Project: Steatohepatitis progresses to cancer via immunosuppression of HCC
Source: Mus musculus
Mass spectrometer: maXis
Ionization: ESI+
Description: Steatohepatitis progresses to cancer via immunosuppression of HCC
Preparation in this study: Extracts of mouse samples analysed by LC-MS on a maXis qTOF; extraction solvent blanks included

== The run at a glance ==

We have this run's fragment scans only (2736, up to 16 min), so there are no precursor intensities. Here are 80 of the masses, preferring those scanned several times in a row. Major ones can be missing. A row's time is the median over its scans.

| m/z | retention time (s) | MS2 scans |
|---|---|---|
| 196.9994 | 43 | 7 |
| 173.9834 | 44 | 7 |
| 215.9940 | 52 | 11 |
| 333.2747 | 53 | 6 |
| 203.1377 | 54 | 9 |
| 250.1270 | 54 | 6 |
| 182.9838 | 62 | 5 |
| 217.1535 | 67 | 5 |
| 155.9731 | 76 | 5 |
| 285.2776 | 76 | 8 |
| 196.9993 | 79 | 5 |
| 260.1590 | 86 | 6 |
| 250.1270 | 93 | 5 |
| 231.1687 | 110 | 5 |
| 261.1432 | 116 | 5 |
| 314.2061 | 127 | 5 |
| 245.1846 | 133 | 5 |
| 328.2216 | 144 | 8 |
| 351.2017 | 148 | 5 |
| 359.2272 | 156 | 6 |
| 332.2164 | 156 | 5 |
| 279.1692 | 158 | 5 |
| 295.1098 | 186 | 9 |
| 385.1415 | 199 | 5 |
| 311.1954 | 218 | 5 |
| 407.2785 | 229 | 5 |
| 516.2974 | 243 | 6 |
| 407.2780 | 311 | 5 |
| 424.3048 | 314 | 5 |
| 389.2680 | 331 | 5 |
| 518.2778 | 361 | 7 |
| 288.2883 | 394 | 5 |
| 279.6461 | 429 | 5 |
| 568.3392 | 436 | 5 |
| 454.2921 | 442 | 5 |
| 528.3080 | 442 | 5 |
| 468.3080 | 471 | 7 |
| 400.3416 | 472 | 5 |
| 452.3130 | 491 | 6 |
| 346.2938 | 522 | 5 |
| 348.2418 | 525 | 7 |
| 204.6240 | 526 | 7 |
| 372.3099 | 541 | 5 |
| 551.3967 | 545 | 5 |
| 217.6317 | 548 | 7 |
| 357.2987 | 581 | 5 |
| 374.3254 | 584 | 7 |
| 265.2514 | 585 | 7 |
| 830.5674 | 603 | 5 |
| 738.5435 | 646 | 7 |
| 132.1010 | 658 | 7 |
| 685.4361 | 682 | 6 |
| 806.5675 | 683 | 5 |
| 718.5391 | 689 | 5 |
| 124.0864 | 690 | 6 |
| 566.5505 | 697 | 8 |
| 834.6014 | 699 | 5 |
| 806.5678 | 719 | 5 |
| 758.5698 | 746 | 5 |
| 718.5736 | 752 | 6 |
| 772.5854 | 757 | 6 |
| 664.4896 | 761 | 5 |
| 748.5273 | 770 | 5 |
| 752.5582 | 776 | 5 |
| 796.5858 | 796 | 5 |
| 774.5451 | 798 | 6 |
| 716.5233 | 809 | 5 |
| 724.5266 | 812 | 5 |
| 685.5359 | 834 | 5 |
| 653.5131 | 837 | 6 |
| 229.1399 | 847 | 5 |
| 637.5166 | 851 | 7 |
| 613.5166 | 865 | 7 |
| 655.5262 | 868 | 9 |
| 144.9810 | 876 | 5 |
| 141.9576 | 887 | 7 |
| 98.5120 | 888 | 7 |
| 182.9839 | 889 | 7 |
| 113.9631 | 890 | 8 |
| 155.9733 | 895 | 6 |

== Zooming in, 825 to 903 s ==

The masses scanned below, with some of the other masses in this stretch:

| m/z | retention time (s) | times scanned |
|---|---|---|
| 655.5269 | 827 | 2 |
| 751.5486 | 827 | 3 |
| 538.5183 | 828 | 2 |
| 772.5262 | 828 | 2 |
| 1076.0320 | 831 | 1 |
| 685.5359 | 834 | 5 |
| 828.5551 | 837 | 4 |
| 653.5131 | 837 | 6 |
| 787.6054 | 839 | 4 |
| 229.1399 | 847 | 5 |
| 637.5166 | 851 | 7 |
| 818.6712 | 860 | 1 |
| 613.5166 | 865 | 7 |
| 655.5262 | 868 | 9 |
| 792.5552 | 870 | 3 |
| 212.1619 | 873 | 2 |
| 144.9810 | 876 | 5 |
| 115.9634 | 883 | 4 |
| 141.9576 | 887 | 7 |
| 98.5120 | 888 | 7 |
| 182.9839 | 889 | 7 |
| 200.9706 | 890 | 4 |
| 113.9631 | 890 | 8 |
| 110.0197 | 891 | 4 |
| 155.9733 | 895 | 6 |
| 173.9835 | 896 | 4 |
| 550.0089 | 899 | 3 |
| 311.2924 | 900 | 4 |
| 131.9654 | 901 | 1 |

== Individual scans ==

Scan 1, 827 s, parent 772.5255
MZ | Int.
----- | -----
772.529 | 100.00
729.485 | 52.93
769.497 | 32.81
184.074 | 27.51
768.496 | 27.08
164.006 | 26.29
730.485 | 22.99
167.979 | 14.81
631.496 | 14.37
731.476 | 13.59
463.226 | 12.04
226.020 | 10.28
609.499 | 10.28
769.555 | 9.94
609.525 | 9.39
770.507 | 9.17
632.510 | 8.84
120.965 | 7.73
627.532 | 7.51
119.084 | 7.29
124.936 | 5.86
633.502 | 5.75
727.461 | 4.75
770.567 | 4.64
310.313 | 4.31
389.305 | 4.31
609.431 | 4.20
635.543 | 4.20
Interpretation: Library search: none. Formula: undetermined.

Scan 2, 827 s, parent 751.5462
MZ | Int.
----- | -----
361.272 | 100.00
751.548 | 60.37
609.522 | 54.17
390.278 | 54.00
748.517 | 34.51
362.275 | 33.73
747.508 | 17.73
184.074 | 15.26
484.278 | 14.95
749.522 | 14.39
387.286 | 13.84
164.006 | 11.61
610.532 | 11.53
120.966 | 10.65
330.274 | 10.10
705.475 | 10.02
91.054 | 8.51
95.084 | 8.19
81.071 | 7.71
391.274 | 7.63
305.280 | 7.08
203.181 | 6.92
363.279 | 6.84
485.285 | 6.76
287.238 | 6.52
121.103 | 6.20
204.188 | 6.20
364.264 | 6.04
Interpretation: Ion formula C43H77NO7P+; adduct and structure open. Confidence 0.95. Likely class: Glycerophospholipids. What was isolated is the M+1 isotope of that ion.

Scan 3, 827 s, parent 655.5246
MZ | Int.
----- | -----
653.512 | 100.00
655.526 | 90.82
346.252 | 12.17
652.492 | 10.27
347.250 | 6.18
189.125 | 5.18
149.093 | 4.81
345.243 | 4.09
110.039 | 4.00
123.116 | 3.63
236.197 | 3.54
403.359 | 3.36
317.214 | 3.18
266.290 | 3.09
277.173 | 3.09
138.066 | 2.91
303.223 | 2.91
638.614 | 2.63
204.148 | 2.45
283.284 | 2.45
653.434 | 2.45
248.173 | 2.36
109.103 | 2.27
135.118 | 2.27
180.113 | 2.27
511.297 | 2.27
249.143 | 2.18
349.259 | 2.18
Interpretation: Ion formula probably C42H71O5+. This scan alone may not settle the call.

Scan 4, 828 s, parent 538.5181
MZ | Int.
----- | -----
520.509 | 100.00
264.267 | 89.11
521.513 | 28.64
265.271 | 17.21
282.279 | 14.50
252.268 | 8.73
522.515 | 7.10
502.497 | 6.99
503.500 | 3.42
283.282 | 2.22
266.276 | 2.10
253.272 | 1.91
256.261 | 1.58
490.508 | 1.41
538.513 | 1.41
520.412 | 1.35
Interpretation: [M+H]+ of Cer 18:1;O2/16:0, C34H67NO3 (rule-based lipid annotation).
Peak assignments:
252.268 = C17H34N+
264.267 = C18H34N+
282.279 = C18H36NO+
502.497 = C34H64NO+
520.509 = C34H66NO2+
538.513 = C34H68NO3+ (precursor)

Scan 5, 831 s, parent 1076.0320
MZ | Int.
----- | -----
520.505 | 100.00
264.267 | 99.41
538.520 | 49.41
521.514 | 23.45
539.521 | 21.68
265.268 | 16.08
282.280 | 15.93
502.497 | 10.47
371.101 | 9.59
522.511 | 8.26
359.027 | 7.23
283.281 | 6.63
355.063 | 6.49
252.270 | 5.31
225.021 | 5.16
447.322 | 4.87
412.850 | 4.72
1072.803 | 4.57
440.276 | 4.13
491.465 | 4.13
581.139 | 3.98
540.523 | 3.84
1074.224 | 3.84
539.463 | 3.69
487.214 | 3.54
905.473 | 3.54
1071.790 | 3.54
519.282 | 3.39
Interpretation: Elutes with scan 4, and together they fit one molecule, C34H67NO3, as [M+H]+ there and [2M+H]+ here. So this ion is probably C68H135N2O6+.

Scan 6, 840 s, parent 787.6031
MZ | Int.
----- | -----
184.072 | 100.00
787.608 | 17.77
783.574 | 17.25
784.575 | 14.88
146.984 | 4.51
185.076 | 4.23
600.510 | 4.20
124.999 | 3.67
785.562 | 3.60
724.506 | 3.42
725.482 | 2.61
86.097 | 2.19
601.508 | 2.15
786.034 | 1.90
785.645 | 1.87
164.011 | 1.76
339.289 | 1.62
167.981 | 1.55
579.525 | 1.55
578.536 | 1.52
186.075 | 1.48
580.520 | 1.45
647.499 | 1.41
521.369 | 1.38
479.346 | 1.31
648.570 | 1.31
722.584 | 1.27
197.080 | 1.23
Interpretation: Ion formula C44H85NO8P+; adduct and structure open. Confidence 0.95. Likely class: Glycerophospholipids. What was isolated is the M+1 isotope of that ion.

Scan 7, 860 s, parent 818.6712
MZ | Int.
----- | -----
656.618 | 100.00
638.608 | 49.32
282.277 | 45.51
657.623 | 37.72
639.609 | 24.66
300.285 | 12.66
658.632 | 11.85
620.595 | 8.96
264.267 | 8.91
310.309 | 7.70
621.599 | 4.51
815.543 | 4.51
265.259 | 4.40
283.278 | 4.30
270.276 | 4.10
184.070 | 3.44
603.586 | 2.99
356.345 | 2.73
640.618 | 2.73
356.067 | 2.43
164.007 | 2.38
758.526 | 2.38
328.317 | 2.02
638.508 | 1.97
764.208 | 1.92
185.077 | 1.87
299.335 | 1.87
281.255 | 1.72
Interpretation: Likely formula C46H91NO10 ([M+H]+, ion C46H92NO10+). Confidence 0.95. Likely class: Sphingolipids.
Peak assignments:
264.267 = C18H34N+
270.276 = C17H36NO+
282.277 = C18H36NO+
310.309 = C20H40NO+
620.595 = C40H78NO3+
621.599 = C44H77O+
638.608 = C40H80NO4+
656.618 = C40H82NO5+
658.632 = C40H84NO5+

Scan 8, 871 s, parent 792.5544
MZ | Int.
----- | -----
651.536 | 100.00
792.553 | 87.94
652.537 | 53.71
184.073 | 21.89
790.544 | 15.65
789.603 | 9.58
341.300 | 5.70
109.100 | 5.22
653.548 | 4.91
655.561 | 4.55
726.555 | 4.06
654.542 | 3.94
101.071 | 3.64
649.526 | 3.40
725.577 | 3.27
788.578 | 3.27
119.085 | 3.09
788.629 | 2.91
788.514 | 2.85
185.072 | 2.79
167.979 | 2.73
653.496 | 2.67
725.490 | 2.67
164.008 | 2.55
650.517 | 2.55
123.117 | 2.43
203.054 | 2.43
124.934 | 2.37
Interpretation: Ion formula C45H79NO8P+; adduct and structure open. Confidence 0.96. Likely class: Glycerophospholipids.
Peak assignments:
109.100 = C8H13+
184.073 = C5H15NO4P+
651.536 = C43H71O4+
653.548 = C43H73O4+
655.561 = C43H75O4+
792.553 = C45H79NO8P+ (precursor)

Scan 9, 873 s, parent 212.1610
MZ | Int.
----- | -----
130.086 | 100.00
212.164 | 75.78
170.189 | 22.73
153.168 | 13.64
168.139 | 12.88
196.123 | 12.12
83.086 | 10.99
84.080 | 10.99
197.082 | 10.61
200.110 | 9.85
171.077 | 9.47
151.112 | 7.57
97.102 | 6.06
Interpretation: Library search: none. Formula: undetermined.

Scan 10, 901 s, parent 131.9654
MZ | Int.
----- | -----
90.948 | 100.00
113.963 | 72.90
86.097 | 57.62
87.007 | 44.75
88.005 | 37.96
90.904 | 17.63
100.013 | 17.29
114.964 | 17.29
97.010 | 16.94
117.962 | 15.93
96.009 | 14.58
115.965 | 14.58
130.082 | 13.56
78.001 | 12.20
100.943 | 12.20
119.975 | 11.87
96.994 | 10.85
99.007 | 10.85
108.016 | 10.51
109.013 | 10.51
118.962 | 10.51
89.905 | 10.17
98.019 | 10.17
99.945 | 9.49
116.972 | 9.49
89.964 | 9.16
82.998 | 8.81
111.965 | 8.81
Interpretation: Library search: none. Formula: undetermined.

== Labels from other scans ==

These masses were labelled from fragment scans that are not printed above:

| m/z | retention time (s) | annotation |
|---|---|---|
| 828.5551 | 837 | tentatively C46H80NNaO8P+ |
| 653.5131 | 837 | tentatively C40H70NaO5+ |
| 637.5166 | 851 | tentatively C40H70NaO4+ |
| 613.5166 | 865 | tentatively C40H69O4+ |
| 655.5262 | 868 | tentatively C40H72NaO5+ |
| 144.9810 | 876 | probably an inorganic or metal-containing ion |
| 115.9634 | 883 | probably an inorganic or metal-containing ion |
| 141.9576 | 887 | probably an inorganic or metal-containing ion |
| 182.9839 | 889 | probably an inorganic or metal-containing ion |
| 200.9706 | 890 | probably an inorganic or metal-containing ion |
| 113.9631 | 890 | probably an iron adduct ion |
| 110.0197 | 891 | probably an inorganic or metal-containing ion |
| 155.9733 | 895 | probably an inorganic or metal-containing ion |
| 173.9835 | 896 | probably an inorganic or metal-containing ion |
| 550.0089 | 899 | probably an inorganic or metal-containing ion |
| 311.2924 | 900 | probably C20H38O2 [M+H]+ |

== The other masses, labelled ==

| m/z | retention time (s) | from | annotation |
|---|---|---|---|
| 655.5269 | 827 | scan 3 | tentatively C42H71O5+ |
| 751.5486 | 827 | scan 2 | perhaps an isotope peak of C43H77NO7P+ |
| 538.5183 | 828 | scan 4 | Cer 18:1;O2/16:0, C34H67NO3 [M+H]+ |
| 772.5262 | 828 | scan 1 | unassigned |
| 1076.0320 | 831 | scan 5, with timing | probably [2M+H]+ of the molecule that gives 538.5183 (Cer 18:1;O2/16:0) |
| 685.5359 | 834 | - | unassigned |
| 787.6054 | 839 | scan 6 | perhaps an isotope peak of C44H85NO8P+ |
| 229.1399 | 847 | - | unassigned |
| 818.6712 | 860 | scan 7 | probably C46H91NO10 [M+H]+ |
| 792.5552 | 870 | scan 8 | C45H79NO8P+ |
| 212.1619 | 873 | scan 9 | unassigned |
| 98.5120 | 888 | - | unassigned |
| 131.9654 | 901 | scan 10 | unassigned |

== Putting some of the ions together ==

- At 828 s, 2 masses probably come from one molecule, Cer 18:1;O2/16:0 (C34H67NO3): 538.5183 [M+H]+ and 1076.0320 [2M+H]+.